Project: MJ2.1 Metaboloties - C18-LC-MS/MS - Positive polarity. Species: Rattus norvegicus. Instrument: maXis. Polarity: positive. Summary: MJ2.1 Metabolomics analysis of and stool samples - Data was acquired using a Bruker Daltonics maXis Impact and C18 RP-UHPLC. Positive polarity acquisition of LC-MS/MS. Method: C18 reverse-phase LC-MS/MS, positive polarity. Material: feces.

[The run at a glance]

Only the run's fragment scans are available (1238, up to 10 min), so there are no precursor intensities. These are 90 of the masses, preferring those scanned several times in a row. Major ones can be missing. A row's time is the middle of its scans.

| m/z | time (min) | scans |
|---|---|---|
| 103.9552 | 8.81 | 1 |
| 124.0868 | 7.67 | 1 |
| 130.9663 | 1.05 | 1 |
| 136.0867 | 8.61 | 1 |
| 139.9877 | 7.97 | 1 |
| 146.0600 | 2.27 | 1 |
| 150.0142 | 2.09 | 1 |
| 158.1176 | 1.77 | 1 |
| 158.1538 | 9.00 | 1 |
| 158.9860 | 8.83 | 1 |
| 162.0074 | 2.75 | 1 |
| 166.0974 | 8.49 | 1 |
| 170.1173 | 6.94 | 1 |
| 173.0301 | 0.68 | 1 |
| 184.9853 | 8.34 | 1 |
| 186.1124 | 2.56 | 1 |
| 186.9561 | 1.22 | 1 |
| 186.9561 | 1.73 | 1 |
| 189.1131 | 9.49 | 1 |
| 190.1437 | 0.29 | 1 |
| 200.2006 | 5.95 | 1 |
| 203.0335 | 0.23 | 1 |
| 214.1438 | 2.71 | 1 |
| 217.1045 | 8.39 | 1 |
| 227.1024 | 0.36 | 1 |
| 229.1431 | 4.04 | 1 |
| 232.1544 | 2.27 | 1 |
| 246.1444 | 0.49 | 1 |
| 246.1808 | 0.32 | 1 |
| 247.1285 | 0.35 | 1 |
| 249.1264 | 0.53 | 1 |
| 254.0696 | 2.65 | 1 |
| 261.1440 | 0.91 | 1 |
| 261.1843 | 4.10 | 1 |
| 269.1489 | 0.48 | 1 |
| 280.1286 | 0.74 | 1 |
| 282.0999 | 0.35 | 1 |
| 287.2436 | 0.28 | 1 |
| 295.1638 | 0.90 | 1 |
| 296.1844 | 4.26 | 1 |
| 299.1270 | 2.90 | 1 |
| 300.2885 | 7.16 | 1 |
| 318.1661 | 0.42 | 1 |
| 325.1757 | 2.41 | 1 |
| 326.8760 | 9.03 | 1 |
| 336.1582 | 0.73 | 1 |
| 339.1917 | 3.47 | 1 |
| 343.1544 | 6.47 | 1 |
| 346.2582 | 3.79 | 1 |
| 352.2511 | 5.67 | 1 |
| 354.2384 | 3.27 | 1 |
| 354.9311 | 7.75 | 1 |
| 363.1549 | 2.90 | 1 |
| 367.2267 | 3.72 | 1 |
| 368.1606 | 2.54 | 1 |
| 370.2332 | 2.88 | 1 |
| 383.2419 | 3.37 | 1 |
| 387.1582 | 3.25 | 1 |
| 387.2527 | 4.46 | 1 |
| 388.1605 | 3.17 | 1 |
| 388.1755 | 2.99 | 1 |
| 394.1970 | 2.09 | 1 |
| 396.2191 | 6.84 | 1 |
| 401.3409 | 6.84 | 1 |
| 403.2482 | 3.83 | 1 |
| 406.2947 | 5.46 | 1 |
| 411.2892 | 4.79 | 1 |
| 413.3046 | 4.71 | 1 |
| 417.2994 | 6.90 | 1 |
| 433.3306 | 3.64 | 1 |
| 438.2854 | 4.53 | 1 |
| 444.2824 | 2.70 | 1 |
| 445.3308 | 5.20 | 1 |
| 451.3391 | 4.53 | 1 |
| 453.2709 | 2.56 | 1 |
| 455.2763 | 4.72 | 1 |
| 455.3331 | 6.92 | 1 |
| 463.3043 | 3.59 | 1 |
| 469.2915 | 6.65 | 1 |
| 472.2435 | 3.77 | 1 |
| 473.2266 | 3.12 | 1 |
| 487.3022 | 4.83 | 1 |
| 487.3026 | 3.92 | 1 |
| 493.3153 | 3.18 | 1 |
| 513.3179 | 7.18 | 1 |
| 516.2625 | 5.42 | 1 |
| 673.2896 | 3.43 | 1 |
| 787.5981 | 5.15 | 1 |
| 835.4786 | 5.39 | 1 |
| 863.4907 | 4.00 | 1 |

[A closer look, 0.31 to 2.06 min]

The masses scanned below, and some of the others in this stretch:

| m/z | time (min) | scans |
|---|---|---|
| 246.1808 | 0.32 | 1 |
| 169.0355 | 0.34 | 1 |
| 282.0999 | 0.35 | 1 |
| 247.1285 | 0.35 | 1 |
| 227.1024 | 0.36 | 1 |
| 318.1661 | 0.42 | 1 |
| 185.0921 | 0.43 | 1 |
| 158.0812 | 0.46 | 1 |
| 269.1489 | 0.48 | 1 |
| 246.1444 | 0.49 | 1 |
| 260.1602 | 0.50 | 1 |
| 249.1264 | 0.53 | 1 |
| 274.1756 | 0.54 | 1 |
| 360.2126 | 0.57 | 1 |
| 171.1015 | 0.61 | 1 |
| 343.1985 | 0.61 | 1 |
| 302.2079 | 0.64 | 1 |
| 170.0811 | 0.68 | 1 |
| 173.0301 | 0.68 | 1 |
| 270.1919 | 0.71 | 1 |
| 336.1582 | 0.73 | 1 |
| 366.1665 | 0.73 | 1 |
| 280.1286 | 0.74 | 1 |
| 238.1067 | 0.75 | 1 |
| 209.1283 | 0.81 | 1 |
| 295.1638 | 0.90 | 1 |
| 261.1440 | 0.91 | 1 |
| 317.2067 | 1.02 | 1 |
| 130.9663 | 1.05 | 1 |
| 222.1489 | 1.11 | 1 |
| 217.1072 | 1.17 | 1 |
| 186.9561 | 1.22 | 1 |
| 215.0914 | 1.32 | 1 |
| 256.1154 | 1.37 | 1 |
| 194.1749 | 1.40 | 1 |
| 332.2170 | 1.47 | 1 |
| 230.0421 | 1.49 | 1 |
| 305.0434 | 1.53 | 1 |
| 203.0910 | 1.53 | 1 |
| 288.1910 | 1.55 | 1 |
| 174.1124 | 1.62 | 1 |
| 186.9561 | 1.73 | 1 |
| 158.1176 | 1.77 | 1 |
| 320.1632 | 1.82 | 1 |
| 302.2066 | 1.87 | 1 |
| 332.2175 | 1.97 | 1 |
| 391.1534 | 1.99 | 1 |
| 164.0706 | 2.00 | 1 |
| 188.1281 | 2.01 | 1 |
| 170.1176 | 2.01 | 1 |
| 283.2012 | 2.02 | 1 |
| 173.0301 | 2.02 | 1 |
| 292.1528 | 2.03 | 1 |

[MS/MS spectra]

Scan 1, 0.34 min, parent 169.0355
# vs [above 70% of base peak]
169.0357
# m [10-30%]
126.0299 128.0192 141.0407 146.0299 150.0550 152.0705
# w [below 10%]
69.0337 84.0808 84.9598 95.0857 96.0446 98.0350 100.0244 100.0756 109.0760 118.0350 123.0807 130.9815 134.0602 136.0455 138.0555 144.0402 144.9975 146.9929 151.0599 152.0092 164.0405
Tentatively Uric acid, O=c1[nH]c(=O)c2[nH]c(O)nc2[nH]1 or a related isomer (C5H4N4O3, [M+H]+).

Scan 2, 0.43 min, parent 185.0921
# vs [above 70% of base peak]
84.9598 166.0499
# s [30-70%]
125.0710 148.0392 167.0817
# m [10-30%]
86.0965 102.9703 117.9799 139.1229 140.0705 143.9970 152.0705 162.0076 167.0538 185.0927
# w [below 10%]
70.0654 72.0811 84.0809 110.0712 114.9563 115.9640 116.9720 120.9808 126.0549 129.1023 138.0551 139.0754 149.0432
Ion formula probably C8H13N2O3+. Much of the strong signal is not assigned to this ion.

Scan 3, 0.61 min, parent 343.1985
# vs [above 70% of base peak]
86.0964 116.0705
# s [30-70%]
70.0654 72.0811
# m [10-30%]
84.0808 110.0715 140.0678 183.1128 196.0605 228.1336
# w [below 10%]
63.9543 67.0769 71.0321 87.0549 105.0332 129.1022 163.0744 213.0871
Tentatively Leu-Asn-Pro, CC(C)CC(N)C(=O)NC(CC(N)=O)C(=O)N1CCCC1C(=O)O or a related isomer (C15H26N4O5, [M+H]+). Estimated probability 0.51.
Structure candidates for C15H26N4O5 [M+H]+, most likely first:
Leu-Asn-Pro, CC(C)CC(N)C(=O)NC(CC(N)=O)C(=O)N1CCCC1C(=O)O, p=0.38
Ile-Asn-Pro, CCC(C)C(N)C(=O)NC(CC(N)=O)C(=O)N1CCCC1C(=O)O, p=0.07
something else, p=0.55
Assigned peaks:
70.0654 C4H8N+
72.0811 C4H10N+
84.0808 C5H10N+
86.0964 C5H12N+
87.0549 C3H7N2O+
105.0332 C7H5O+
110.0715 C5H8N3+
116.0705 C5H10NO2+
129.1022 C6H13N2O+
163.0744 C10H11O2+ (C5H16N4O3 lost)
183.1128 C9H15N2O2+ (C6H12N2O3 lost)
196.0605 C9H10NO4+ (C6H17N3O lost)
213.0871 C9H13N2O4+ (C6H14N2O lost)
228.1336 C10H18N3O3+ (C5H9NO2 lost)

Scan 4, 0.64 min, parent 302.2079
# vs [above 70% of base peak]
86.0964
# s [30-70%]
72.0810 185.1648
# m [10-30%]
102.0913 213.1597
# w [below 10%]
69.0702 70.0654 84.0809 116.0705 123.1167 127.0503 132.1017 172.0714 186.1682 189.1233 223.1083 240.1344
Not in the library, but it fragments like H-Leu-Ile-OH (CCC(C)C(NC(=O)C(N)CC(C)C)C(=O)O) offset by +57.0215 = +C2H3NO. Ion C14H28N3O4+, neutral C14H27N3O4. Treat the relationship as a lead only.
Assigned peaks:
69.0702 C5H9+
70.0654 C4H8N+
72.0810 C4H10N+
84.0809 C5H10N+
86.0964 C5H12N+
116.0705 C5H10NO2+ (C9H18N2O2 lost)
132.1017 C6H14NO2+ (C8H14N2O2 lost)
185.1648 C10H21N2O+ (C4H7NO3 lost)
189.1233 C8H17N2O3+ (C6H11NO lost)

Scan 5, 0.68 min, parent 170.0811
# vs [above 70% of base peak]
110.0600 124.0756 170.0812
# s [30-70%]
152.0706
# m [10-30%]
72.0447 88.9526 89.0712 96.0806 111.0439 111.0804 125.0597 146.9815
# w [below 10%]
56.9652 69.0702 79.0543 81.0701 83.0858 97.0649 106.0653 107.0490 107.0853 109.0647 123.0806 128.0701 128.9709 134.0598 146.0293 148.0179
Likely formula C8H11NO3 ([M+H]+, ion C8H12NO3+). Estimated probability 0.71.
Assigned peaks:
69.0702 C5H9+ (C3H3NO3 lost)
72.0447 C3H6NO+ (C5H6O2 lost)
79.0543 C6H7+ (C2H5NO3 lost)
81.0701 C6H9+ (C2H3NO3 lost)
83.0858 C6H11+ (C2HNO3 lost)
96.0806 C6H10N+ (C2H2O3 lost)
97.0649 C6H9O+ (C2H3NO2 lost)
106.0653 C7H8N+ (CH2O2 + H2O lost)
107.0490 C7H7O+ (CH5NO2 lost)
109.0647 C7H9O+ (CH3NO2 lost)
110.0600 C6H8NO+ (C2H4O2 lost)
111.0439 C6H7O2+ (C2H5NO lost)
111.0804 C7H11O+ (CHNO2 lost)
124.0756 C7H10NO+ (CH2O2 lost)
125.0597 C7H9O2+ (CH3NO lost)
128.0701 C6H10NO2+ (C2H2O lost)
134.0598 C8H8NO+ (2 H2O lost)
152.0706 C8H10NO2+ (H2O lost)
170.0812 precursor

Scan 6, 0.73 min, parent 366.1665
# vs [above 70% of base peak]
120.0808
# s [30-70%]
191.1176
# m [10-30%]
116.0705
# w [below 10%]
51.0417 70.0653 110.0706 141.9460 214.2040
Likely formula C17H23N3O6 ([M+H]+, ion C17H24N3O6+). Estimated probability 0.97.
Structure candidates for C17H23N3O6 [M+H]+, most likely first:
Ala-Phe-Glu, CC(N)C(=O)NC(Cc1ccccc1)C(=O)NC(CCC(=O)O)C(=O)O, p=0.13
Phe-Ala-Glu, CC(NC(=O)C(N)Cc1ccccc1)C(=O)NC(CCC(=O)O)C(=O)O, p=0.07
something else, p=0.80
Assigned peaks:
70.0653 C4H8N+
110.0706 C5H8N3+
116.0705 C5H10NO2+
120.0808 C8H10N+
191.1176 C11H15N2O+ (C6H9NO5 lost)

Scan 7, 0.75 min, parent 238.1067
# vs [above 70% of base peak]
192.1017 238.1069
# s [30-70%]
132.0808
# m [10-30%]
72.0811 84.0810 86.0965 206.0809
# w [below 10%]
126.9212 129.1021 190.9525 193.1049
Likely formula C12H15NO4 ([M+H]+, ion C12H16NO4+). Estimated probability 0.74. Likely class: Carboxylic acids and derivatives.
Assigned peaks:
72.0811 C4H10N+ (C8H6O4 lost)
84.0810 C5H10N+ (C7H6O4 lost)
86.0965 C5H12N+ (C7H4O4 lost)
132.0808 C9H10N+ (C3H6O4 lost)
192.1017 C11H14NO2+ (CH2O2 lost)
206.0809 C11H12NO3+ (CH4O lost)
238.1069 precursor

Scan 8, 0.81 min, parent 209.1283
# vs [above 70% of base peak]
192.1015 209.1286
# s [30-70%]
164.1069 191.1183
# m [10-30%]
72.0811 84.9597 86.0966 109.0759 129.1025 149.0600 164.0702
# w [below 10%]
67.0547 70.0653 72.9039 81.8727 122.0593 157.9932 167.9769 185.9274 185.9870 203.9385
Ion formula C11H17N2O2+; adduct and structure open. Estimated probability 1.00.
Assigned peaks:
67.0547 C5H7+ (C6H10N2O2 lost)
70.0653 C4H8N+ (C7H9NO2 lost)
72.0811 C4H10N+ (C7H7NO2 lost)
86.0966 C5H12N+ (C6H5NO2 lost)
109.0759 C6H9N2+ (C5H8O2 lost)
122.0593 C7H8NO+ (C4H9NO lost)
129.1025 C6H13N2O+ (C5H4O lost)
149.0600 C9H9O2+ (C2H8N2 lost)
164.0702 C9H10NO2+ (C2H7N lost)
164.1069 C10H14NO+ (CH3NO lost)
191.1183 C11H15N2O+ (H2O lost)
192.1015 C11H14NO2+ (NH3 lost)
209.1286 precursor

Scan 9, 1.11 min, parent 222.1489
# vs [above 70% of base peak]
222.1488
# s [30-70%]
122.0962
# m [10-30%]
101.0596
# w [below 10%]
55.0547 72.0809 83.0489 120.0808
Ion formula C13H20NO2+; adduct and structure open. Estimated probability 1.00.
Assigned peaks:
55.0547 C4H7+ (C9H13NO2 lost)
72.0809 C4H10N+ (C9H10O2 lost)
83.0489 C5H7O+ (C8H13NO lost)
101.0596 C5H9O2+ (C8H11N lost)
120.0808 C8H10N+ (C5H10O2 lost)
122.0962 C8H12N+ (C5H8O2 lost)
222.1488 precursor

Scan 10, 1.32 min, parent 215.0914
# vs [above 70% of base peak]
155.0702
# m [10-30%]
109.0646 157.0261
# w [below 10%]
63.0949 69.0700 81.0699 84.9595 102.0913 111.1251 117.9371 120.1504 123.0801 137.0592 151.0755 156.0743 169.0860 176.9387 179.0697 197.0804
Likely formula C10H14O5 ([M+H]+, ion C10H15O5+). Estimated probability 0.94.
Assigned peaks:
109.0646 C7H9O+ (C3H6O4 lost)
123.0801 C8H11O+ (C2H4O4 lost)
137.0592 C8H9O2+ (C2H6O3 lost)
151.0755 C9H11O2+ (CH2O2 + H2O lost)
155.0702 C8H11O3+ (C2H4O2 lost)
179.0697 C10H11O3+ (2 H2O lost)

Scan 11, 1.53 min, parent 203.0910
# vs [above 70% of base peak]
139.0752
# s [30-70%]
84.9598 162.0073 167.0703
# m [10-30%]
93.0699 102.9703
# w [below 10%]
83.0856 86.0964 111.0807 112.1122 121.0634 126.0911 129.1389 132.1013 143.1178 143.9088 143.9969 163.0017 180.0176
Ion formula probably C9H15O5+. Estimated probability 0.66.
Assigned peaks:
83.0856 C6H11+ (C3H4O5 lost)
93.0699 C7H9+ (C2H6O5 lost)
111.0807 C7H11O+ (C2H4O4 lost)
139.0752 C8H11O2+ (CH2O2 + H2O lost)
167.0703 C9H11O3+ (2 H2O lost)

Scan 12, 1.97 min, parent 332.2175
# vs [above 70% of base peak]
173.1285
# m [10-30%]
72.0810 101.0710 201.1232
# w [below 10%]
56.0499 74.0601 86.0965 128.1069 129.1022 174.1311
Likely formula C15H29N3O5 ([M+H]+, ion C15H30N3O5+). Estimated probability 1.00. Likely class: Carboxylic acids and derivatives.
Structure candidates for C15H29N3O5 [M+H]+, most likely first:
Thr-Val-Leu, CC(C)CC(NC(=O)C(NC(=O)C(N)C(C)O)C(C)C)C(=O)O, p=0.21
Thr-Val-Ile, CCC(C)C(NC(=O)C(NC(=O)C(N)C(C)O)C(C)C)C(=O)O, p=0.09
something else, p=0.70
Assigned peaks:
72.0810 C4H10N+
74.0601 C3H8NO+
86.0965 C5H12N+
101.0710 C4H9N2O+
128.1069 C7H14NO+
129.1022 C6H13N2O+
173.1285 C8H17N2O2+ (C7H13NO3 lost)
201.1232 C9H17N2O3+ (C6H13NO2 lost)

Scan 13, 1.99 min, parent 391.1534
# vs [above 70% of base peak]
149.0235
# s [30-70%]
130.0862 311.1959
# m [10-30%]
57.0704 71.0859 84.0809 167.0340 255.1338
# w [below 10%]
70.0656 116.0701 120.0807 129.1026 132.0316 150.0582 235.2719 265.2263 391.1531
Mass differences fit SO3 to 311.1959. By mass alone: 130.0862 C6H12NO2+, 120.0807 C8H10N+, 84.0809 C5H10N+, 71.0859 C5H11+, 57.0704 C4H9+. Formula candidates: C16H27N2O7S+ 0.26. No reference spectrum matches.

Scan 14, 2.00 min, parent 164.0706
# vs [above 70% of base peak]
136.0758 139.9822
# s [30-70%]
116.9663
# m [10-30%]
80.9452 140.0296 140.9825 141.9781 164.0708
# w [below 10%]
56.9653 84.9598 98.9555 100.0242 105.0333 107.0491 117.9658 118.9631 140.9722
Ion formula probably C9H10NO2+. The call may need more than this one scan. Much of the strong signal is not assigned to this ion.

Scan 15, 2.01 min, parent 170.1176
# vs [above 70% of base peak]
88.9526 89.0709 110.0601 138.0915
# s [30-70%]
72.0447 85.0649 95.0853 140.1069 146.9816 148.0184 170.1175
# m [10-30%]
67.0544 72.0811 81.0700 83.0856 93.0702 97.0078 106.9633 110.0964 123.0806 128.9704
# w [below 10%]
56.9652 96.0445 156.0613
Ion formula probably C9H16NO2+. Estimated probability 0.77.
Assigned peaks:
67.0544 C5H7+ (C4H9NO2 lost)
72.0447 C3H6NO+ (C6H10O lost)
72.0811 C4H10N+ (C5H6O2 lost)
81.0700 C6H9+ (C3H7NO2 lost)
83.0856 C6H11+ (C3H5NO2 lost)
85.0649 C5H9O+ (C4H7NO lost)
93.0702 C7H9+ (C2H7NO2 lost)
95.0853 C7H11+ (C2H5NO2 lost)
96.0445 C5H6NO+ (C4H10O lost)
110.0601 C6H8NO+ (C3H8O lost)
110.0964 C7H12N+ (C2H4O2 lost)
123.0806 C8H11O+ (CH5NO lost)
138.0915 C8H12NO+ (CH4O lost)
140.1069 C8H14NO+ (CH2O lost)
170.1175 precursor

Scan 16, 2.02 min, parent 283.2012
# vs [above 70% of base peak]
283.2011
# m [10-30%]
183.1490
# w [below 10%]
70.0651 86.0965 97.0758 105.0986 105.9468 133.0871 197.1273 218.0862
Likely formula C15H26N2O3 ([M+H]+, ion C15H27N2O3+). Estimated probability 0.71.
Structure candidates for C15H26N2O3 [M+H]+, most likely first:
CC(C)C1COC(C2CCCN2C(=O)OC(C)(C)C)=N1, p=0.10
CC1CC1(C)NC(=O)C1CCCN1C(=O)OC(C)(C)C, p=0.03
something else, p=0.87
Assigned peaks:
70.0651 C4H8N+
86.0965 C5H12N+ (C10H15NO3 lost)
97.0758 C5H9N2+ (C10H18O3 lost)
183.1490 C10H19N2O+ (C5H8O2 lost)
283.2011 precursor

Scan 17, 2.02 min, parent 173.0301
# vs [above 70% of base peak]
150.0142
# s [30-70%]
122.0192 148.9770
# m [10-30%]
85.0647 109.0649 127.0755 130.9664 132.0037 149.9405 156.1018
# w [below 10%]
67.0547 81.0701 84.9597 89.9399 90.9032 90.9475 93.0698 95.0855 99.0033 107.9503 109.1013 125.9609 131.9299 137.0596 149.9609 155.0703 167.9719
Likely inorganic or metal-containing ion. A better scan would help confirm this. Estimated probability 0.78.

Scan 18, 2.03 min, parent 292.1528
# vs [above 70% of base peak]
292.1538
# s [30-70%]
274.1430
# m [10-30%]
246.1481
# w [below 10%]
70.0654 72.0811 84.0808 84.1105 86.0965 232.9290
Ion formula probably C16H22NO4+. Estimated probability 0.88.
Assigned peaks:
70.0654 C4H8N+
72.0811 C4H10N+
84.0808 C5H10N+
86.0965 C5H12N+
246.1481 C15H20NO2+ (CH2O2 lost)
274.1430 C16H20NO3+ (H2O lost)
292.1538 precursor

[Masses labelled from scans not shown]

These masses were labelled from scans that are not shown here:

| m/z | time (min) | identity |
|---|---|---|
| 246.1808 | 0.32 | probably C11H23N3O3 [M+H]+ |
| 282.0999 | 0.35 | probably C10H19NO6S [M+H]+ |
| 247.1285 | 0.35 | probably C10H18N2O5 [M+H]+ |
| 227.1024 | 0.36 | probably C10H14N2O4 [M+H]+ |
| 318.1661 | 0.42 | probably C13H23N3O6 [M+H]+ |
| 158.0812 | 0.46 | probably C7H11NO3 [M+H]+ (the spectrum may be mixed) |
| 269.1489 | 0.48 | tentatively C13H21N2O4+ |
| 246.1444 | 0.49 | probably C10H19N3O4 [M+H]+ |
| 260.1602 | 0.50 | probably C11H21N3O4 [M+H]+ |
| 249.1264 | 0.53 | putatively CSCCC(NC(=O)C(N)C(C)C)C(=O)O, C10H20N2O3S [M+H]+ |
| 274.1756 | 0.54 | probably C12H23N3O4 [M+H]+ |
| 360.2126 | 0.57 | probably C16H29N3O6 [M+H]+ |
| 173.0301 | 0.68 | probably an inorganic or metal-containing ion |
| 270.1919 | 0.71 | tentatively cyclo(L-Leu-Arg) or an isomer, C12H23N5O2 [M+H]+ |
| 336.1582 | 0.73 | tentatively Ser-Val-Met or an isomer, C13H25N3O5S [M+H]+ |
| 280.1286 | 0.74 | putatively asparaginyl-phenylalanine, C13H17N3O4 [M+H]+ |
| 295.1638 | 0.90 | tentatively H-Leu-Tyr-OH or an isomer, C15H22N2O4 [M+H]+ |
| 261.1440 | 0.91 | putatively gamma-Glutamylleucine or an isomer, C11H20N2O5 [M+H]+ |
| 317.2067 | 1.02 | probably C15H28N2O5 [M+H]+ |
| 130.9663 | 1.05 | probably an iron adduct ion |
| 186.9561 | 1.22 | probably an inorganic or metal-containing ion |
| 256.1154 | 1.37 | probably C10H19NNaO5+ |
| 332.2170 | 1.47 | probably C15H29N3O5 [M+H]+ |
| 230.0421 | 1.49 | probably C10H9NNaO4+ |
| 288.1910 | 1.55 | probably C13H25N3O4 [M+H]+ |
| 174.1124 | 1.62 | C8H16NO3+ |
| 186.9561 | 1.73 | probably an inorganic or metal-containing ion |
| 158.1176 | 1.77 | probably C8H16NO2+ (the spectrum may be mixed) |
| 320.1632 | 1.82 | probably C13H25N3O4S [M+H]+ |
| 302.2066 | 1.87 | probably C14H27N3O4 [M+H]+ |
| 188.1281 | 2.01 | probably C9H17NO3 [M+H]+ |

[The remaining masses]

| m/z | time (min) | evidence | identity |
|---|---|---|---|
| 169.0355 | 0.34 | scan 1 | tentatively Uric acid or an isomer, C5H4N4O3 [M+H]+ |
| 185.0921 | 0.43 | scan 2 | tentatively C8H13N2O3+ (the spectrum may be mixed) |
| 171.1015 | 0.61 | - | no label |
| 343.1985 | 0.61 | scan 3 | tentatively Leu-Asn-Pro or an isomer, C15H26N4O5 [M+H]+ |
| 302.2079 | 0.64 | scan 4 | C14H28N3O4+ |
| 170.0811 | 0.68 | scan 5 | probably C8H11NO3 [M+H]+ |
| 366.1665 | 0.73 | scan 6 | probably C17H23N3O6 [M+H]+ |
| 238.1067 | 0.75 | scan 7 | probably C12H15NO4 [M+H]+ |
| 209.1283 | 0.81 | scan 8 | C11H17N2O2+ |
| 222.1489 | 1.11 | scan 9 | C13H20NO2+ |
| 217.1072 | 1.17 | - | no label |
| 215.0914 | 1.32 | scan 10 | probably C10H14O5 [M+H]+ |
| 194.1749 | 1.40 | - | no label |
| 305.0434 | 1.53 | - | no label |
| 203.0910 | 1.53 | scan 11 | tentatively C9H15O5+ |
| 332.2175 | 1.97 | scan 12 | probably C15H29N3O5 [M+H]+ |
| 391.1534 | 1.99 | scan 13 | no label |
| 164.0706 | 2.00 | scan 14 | tentatively C9H10NO2+ (the spectrum may be mixed) |
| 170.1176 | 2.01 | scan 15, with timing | probably [M+H-H2O]+ of the molecule that gives 188.1281 (C9H17NO3) |
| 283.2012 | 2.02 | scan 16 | probably C15H26N2O3 [M+H]+ |
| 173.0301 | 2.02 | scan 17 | probably an inorganic or metal-containing ion |
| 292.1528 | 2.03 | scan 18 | tentatively C16H22NO4+ |

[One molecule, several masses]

- At 2.01 min, 2 masses probably come from one molecule, C9H17NO3: 188.1281 [M+H]+ and 170.1176 [M+H-H2O]+.